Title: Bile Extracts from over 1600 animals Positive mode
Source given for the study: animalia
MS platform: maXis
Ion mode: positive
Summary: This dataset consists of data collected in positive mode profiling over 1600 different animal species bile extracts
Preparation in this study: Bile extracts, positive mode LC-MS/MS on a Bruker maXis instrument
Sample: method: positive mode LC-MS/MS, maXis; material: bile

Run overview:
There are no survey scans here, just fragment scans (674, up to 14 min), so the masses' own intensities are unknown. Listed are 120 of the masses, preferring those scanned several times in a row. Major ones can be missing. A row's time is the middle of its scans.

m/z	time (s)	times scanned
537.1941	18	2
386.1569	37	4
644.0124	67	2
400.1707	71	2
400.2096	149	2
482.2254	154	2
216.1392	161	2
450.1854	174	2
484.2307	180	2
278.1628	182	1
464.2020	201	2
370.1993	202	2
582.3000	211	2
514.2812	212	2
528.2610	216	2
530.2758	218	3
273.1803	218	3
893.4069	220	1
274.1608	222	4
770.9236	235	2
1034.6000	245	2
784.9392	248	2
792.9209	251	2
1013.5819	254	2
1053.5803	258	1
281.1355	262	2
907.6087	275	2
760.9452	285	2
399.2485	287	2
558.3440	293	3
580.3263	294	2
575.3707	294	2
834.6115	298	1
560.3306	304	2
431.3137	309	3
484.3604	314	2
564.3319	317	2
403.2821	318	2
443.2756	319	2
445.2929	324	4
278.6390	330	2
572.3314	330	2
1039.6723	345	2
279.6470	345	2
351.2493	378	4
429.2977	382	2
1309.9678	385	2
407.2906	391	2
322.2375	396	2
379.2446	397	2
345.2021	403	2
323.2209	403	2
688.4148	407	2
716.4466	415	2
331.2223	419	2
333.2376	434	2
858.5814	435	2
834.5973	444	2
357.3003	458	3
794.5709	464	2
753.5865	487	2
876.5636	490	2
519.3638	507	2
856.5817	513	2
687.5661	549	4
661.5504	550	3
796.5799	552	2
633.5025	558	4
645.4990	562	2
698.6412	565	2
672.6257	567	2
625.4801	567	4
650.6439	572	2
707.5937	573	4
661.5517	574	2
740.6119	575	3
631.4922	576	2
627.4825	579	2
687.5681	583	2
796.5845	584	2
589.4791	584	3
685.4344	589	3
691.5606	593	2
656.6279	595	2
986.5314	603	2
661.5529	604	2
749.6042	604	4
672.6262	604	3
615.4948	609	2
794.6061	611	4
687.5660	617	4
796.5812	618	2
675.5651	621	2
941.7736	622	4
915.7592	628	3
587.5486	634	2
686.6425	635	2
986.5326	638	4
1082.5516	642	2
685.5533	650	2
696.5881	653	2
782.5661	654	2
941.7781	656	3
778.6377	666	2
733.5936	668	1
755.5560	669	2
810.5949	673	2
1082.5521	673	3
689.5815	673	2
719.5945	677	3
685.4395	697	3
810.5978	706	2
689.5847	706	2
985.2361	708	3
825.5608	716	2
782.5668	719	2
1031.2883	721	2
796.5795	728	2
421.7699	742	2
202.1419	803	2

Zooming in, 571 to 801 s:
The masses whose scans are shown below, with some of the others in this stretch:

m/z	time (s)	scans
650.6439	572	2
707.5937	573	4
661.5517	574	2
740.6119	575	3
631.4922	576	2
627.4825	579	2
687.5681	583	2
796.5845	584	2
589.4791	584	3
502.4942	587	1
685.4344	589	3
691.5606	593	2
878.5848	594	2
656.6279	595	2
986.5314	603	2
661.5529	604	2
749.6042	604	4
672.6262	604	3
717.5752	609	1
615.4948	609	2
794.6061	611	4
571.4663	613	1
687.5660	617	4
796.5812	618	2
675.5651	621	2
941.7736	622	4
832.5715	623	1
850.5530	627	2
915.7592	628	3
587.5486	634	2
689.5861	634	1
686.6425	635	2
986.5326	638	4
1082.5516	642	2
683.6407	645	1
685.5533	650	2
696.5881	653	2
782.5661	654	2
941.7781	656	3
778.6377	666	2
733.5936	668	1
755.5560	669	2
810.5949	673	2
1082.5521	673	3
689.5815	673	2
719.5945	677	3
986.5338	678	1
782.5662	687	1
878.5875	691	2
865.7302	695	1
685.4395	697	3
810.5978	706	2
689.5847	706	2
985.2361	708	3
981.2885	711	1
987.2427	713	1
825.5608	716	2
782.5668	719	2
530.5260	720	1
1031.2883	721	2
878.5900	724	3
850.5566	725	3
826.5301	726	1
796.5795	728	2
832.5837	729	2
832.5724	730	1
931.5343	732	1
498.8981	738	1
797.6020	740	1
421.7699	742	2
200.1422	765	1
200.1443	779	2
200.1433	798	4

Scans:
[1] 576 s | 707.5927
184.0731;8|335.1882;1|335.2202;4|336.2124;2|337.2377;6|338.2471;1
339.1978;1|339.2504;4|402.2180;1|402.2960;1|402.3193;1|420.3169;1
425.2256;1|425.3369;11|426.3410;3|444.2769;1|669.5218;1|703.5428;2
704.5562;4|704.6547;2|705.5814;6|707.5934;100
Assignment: No confident formula. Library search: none.

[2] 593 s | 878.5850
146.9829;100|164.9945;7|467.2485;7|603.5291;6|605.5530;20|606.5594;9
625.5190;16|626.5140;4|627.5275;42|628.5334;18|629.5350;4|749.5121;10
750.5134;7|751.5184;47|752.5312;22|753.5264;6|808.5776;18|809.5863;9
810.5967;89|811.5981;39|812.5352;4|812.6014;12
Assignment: Best ion formula, uncertain: C47H86NNaO10P+. Another ion of the same compound would help confirm this. Estimated probability 0.61.

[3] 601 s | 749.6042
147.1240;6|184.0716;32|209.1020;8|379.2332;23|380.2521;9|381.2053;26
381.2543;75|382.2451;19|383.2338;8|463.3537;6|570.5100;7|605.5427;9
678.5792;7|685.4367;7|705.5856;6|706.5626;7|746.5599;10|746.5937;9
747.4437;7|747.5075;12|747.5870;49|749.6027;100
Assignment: Fragments with one fitting formula: 147.1240 C5H15N4O+. No confident formula. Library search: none.

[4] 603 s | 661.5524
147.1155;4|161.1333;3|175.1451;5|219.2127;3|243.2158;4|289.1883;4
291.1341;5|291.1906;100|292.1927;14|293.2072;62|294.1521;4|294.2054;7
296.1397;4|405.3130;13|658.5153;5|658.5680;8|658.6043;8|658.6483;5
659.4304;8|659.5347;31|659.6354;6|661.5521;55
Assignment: Tentative formulas, best first: C40H73N2O5+ 0.09. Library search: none.

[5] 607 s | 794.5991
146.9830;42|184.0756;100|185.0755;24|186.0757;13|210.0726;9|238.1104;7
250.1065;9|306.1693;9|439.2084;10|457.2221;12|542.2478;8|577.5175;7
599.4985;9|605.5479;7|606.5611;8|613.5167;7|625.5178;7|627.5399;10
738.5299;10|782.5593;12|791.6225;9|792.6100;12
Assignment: Tentatively the lipid PC O-38:5 (C46H84NO7P, [M+H]+). A better scan would help confirm this. Estimated probability 0.67.
Annotated peaks: 613.5167 C40H69O4+ | 605.5479 C39H73O4+ | 577.5175 C37H69O4+ | 306.1693 C17H24NO4+ | 250.1065 C13H16NO4+ | 186.0757 C8H12NO4+ | 146.9830 C4H4O4P+

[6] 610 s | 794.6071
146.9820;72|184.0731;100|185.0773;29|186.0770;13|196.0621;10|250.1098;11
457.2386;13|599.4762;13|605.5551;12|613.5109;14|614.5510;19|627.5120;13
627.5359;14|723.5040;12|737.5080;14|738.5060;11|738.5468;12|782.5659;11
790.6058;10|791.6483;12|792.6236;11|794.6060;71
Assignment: Tentatively the lipid PC O-38:5 (C46H84NO7P, [M+H]+). Estimated probability 0.58.
Annotated peaks: 794.6060 C46H85NO7P+ precursor | 738.5468 C42H77NO7P+ loss of C4H8 | 627.5359 C41H71O4+ | 614.5510 C40H72NO3+ | 605.5551 C39H73O4+ | 599.4762 C35H68O5P+ | 457.2386 C23H38O7P+ | 196.0621 C9H10NO4+

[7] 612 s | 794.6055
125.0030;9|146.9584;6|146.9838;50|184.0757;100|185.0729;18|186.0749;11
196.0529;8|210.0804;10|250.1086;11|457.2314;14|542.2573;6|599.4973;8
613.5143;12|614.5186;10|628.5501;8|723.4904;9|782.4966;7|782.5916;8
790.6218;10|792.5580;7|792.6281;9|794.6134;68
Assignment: Probably PC O-38:5, C46H84NO7P, as [M+H]+. Estimated probability 0.74.
Annotated peaks: 794.6134 C46H85NO7P+ precursor | 457.2314 C23H38O7P+ | 250.1086 C13H16NO4+ | 186.0749 C8H12NO4+ | 146.9838 C4H4O4P+

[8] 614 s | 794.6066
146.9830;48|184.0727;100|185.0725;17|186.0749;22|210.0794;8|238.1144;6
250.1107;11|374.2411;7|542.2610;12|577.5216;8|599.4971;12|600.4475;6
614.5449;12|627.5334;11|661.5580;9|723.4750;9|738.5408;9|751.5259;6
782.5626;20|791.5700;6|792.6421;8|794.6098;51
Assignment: Ion C46H85NO7P+, likely [M+H]+ of C46H84NO7P; structure open. Estimated probability 0.74. Class: Glycerophospholipids.
Annotated peaks: 794.6098 C46H85NO7P+ precursor | 738.5408 C42H77NO7P+ loss of C4H8 | 627.5334 C41H71O4+ | 577.5216 C37H69O4+ | 374.2411 C19H37NO4P+ | 146.9830 C4H4O4P+

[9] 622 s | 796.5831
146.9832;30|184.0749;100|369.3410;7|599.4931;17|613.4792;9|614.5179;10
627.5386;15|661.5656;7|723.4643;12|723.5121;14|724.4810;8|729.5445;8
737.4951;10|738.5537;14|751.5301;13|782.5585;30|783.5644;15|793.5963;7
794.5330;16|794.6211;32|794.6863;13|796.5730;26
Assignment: Best ion formula, uncertain: C45H83NO8P+.
Annotated peaks: 751.5301 C43H76O8P+ loss of C2H7N | 729.5445 C41H78O8P+ loss of C4H5N | 627.5386 C41H71O4+ | 146.9832 C4H4O4P+

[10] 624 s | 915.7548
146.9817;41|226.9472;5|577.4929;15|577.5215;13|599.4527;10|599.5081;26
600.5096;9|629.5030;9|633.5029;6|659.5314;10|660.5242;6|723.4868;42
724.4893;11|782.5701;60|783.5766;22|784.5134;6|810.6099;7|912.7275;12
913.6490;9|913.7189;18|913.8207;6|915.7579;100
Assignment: Best ion formula, uncertain: C55H104NaO8+. Another ion of the same compound would help confirm this. Much of the strong signal is not assigned to this ion.

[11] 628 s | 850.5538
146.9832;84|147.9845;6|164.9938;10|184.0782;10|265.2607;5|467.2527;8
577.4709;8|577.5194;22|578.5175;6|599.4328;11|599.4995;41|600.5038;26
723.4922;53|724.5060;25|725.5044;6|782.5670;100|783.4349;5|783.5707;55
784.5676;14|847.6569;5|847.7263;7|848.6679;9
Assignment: Best ion formula, uncertain: C45H82NNaO10P+. Another ion of the same compound would help confirm this. Estimated probability 0.68.
Annotated peaks: 146.9832 C4H4O4P+

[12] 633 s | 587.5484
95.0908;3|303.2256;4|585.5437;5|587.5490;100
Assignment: Reads as inorganic or metal-containing ion. A better scan would help confirm this. Estimated probability 0.76.

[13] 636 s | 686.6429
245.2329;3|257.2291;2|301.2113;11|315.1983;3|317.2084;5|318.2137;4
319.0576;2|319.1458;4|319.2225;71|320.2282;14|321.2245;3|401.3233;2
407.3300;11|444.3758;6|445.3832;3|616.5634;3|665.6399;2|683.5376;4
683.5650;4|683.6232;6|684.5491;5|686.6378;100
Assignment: Tentatively the lipid Cer 43:1;O2 (C43H85NO3, [M+Na]+). Another ion of the same compound would help confirm this. Estimated probability 0.66.
Annotated peaks: 686.6378 C43H85NNaO3+ precursor | 444.3758 C27H51NNaO2+ | 319.2225 C18H32NaO3+

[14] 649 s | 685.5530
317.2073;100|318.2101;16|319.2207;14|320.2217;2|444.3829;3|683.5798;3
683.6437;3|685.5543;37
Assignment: Ion C45H74NaO3+, likely [M+Na]+ of C45H74O3; structure open. Estimated probability 0.81.
Annotated peaks: 685.5543 C45H74NaO3+ precursor | 319.2207 C18H32NaO3+

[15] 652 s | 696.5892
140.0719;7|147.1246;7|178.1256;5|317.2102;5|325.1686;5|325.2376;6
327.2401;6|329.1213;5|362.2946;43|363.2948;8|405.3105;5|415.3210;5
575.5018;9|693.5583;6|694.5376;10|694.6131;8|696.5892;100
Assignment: Fragments with one fitting formula: 147.1246 C5H15N4O+, 140.0719 C7H10NO2+. No confident formula. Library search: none.

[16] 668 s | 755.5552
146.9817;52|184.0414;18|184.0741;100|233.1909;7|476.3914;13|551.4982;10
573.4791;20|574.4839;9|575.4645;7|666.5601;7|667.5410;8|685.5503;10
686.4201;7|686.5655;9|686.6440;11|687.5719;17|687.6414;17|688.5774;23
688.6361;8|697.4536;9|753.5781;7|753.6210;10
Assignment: Tentative formulas, best first: C41H81NaO8P+ 0.34. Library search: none.

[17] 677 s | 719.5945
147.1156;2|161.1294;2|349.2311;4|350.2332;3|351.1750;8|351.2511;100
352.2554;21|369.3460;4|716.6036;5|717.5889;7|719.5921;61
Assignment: Best ion formula, uncertain: C46H80NaO4+. Estimated probability 0.69. Class: Steroids and steroid derivatives.
Annotated peaks: 719.5921 C46H80NaO4+ precursor | 349.2311 C19H34NaO4+

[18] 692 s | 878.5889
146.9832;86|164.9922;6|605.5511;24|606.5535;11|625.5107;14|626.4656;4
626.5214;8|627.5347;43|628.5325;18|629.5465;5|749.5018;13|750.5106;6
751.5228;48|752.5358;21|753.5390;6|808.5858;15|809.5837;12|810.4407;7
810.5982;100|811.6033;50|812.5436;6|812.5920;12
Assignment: Best ion formula, uncertain: C47H86NNaO10P+. Another ion of the same compound would help confirm this. Estimated probability 0.58.
Annotated peaks: 164.9922 C2H7NaO5P+ | 146.9832 C4H4O4P+

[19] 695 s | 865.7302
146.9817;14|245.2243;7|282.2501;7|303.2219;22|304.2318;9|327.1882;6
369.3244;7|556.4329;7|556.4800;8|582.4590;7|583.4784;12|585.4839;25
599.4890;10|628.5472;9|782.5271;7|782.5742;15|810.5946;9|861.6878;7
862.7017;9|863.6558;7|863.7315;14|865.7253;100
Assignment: Best ion formula, uncertain: C56H97O6+.

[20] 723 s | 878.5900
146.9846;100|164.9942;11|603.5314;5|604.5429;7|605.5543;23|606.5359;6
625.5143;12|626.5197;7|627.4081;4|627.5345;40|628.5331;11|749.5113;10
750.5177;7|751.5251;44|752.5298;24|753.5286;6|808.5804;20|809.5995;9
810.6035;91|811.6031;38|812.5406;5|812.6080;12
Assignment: Best ion formula, uncertain: C47H86NNaO10P+. Another ion of the same compound would help confirm this. Estimated probability 0.68.
Annotated peaks: 605.5543 C39H73O4+ | 146.9846 C4H4O4P+

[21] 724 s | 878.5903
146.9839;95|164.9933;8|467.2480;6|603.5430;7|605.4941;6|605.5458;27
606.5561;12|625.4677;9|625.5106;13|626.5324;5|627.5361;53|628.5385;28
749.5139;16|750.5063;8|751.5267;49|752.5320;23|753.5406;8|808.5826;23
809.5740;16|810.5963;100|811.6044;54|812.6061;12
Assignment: Best ion formula, uncertain: C47H86NNaO10P+. Another ion of the same compound would help confirm this. Estimated probability 0.82.
Annotated peaks: 809.5740 C46H82O9P+ loss of CH4NNaO | 146.9839 C4H4O4P+

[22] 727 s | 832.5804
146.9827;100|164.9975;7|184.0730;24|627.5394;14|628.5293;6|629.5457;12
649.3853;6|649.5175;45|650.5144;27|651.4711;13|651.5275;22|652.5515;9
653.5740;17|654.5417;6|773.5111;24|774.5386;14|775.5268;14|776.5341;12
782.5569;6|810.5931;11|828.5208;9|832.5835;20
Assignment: Best ion formula, uncertain: C48H83NO8P+. Estimated probability 0.60. Class: Glycerophospholipids.
Annotated peaks: 832.5835 C48H83NO8P+ precursor | 775.5268 C45H76O8P+ loss of C3H7N | 774.5386 C45H77NO7P+ loss of C3H6O | 773.5111 C45H74O8P+ loss of C3H9N | 649.3853 C36H58O8P+ | 628.5293 C40H70NO4+ | 627.5394 C41H71O4+ | 146.9827 C4H4O4P+

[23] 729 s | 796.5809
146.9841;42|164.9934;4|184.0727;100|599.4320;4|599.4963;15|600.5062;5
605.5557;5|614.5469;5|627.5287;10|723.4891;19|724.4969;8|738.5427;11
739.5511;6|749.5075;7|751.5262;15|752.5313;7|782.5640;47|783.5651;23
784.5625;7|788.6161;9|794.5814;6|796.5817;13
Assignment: Best ion formula, uncertain: C45H83NO8P+.
Annotated peaks: 796.5817 C45H83NO8P+ precursor | 782.5640 C44H81NO8P+ loss of CH2 | 751.5262 C43H76O8P+ loss of C2H7N | 738.5427 C42H77NO7P+ loss of C3H6O | 724.4969 C40H71NO8P+ loss of C5H12 | 723.4891 C41H72O8P+ loss of C4H11N | 605.5557 C39H73O4+ | 600.5062 C35H71NO4P+ | 164.9934 C4H6O5P+ | 146.9841 C4H4O4P+

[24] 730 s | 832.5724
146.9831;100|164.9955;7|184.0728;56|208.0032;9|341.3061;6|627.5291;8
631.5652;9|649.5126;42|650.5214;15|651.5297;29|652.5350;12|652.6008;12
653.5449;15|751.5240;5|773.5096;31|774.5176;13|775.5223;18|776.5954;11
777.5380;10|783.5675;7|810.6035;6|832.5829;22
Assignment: Best ion formula, uncertain: C46H84NNaO8P+. Estimated probability 0.72. Class: Glycerophospholipids. A better scan would help confirm this.
Annotated peaks: 832.5829 C46H84NNaO8P+ precursor | 775.5223 C43H77NaO8P+ loss of C3H7N | 773.5096 C43H75NaO8P+ loss of C3H9N | 341.3061 C21H41O3+

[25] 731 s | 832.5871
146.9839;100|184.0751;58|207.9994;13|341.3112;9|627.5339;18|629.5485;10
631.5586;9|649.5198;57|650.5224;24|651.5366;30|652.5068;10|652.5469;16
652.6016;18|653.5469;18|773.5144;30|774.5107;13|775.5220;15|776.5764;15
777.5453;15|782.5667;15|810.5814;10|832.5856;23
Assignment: Probably PC 40:7, C48H82NO8P, as [M+H]+. Estimated probability 0.74.
Annotated peaks: 832.5856 C48H83NO8P+ precursor | 782.5667 C44H81NO8P+ loss of C4H2 | 777.5453 C45H78O8P+ loss of C3H5N | 775.5220 C45H76O8P+ loss of C3H7N | 774.5107 C44H73NO8P+ loss of C4H10 | 773.5144 C45H74O8P+ loss of C3H9N | 652.6016 C44H78NO2+ | 629.5485 C41H73O4+ | 627.5339 C41H71O4+ | 207.9994 C5H7NO6P+ | 146.9839 C4H4O4P+

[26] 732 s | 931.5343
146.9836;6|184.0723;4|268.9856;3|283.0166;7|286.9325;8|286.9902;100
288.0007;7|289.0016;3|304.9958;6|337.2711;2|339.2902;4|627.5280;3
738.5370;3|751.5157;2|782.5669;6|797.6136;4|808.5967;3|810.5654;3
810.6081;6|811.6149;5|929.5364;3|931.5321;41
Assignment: Tentatively the lipid PI 40:7 (C49H81O13P, [M+Na]+). Estimated probability 0.56.
Annotated peaks: 931.5321 C49H81NaO13P+ precursor | 146.9836 C4H4O4P+

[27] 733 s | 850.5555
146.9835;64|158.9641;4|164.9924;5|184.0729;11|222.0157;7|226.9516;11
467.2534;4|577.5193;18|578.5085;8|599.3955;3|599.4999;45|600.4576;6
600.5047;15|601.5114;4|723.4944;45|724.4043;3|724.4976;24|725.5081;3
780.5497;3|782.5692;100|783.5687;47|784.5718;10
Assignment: Best ion formula, uncertain: C45H82NNaO10P+. Another ion of the same compound would help confirm this. Estimated probability 0.65.
Annotated peaks: 164.9924 C2H7NaO5P+ | 146.9835 C4H4O4P+

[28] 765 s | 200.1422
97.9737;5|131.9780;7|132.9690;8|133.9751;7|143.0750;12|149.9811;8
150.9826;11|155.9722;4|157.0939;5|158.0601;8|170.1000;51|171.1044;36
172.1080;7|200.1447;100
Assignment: Composition C14H18N+; not identified further. A better scan would help confirm this.

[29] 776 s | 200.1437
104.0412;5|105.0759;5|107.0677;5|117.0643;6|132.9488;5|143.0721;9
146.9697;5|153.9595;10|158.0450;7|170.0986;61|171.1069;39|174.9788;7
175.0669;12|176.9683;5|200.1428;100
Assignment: Composition C14H18N+; not identified further. A better scan would help confirm this. Much of the strong signal is not assigned to this ion.

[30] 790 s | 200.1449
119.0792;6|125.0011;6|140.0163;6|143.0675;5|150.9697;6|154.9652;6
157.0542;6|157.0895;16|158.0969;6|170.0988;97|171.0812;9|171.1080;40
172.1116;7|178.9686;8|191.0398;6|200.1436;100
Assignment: Best ion formula, uncertain: C14H18N+. A better scan would help confirm this. Much of the strong signal is not assigned to this ion.

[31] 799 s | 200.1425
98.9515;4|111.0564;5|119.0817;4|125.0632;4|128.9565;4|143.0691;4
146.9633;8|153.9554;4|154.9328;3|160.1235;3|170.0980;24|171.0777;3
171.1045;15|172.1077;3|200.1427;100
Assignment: Best ion formula, uncertain: C14H18N+.

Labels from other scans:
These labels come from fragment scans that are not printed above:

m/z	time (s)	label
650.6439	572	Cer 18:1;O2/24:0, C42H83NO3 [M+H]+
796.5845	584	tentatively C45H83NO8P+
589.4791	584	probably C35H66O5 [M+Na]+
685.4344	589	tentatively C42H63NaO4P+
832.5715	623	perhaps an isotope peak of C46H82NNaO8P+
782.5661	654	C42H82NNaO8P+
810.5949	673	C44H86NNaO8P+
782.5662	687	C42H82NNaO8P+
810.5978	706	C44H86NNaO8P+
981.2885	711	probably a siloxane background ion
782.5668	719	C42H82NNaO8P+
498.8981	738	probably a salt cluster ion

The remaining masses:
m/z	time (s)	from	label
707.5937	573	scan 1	unlabelled
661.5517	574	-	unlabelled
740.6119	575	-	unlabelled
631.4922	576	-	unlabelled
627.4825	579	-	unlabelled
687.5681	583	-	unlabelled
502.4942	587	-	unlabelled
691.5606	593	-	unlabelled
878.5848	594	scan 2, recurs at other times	tentatively C47H86NNaO10P+ (perhaps background, or a peak's tail)
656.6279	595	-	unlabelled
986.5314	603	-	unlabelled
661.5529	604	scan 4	unlabelled
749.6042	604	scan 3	unlabelled
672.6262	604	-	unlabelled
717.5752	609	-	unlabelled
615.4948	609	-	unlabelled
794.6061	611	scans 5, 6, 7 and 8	likely PC O-38:5, C46H84NO7P [M+H]+
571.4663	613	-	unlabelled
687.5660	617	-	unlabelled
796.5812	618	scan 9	tentatively C45H83NO8P+
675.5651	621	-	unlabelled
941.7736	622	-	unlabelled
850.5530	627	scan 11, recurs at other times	tentatively C45H82NNaO10P+ (perhaps background, or a peak's tail)
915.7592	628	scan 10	tentatively C55H104NaO8+ (the spectrum may be mixed)
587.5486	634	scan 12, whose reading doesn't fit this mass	unlabelled
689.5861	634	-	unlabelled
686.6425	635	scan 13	tentatively Cer 43:1;O2, C43H85NO3 [M+Na]+
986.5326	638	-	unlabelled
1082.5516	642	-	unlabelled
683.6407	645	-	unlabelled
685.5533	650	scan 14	probably C45H74O3 [M+Na]+
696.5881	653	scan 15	unlabelled
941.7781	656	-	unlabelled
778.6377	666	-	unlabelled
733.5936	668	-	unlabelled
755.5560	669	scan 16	unlabelled
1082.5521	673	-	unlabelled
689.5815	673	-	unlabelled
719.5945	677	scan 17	tentatively C46H80NaO4+
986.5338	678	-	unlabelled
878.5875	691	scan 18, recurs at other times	tentatively C47H86NNaO10P+ (perhaps background, or a peak's tail)
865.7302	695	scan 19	tentatively C56H97O6+
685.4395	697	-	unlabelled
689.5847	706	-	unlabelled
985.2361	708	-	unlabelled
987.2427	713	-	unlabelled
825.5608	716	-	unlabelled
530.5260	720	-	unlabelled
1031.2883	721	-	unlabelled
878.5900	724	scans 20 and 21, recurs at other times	tentatively C47H86NNaO10P+ (perhaps background, or a peak's tail)
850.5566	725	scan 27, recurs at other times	tentatively C45H82NNaO10P+ (perhaps background, or a peak's tail)
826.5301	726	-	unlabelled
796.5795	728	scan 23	tentatively C45H83NO8P+
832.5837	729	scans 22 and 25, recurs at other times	likely PC 40:7, C48H82NO8P [M+H]+ (perhaps background, or a peak's tail)
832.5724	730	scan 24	tentatively C46H84NNaO8P+
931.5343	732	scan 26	tentatively PI 40:7, C49H81O13P [M+Na]+
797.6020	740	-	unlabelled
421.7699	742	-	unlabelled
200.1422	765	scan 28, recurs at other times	probably C14H18N+ (perhaps background, or a peak's tail)
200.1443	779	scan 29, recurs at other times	probably C14H18N+ (the spectrum may be mixed) (perhaps background, or a peak's tail)
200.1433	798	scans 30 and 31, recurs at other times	tentatively C14H18N+ (the spectrum may be mixed) (perhaps background, or a peak's tail)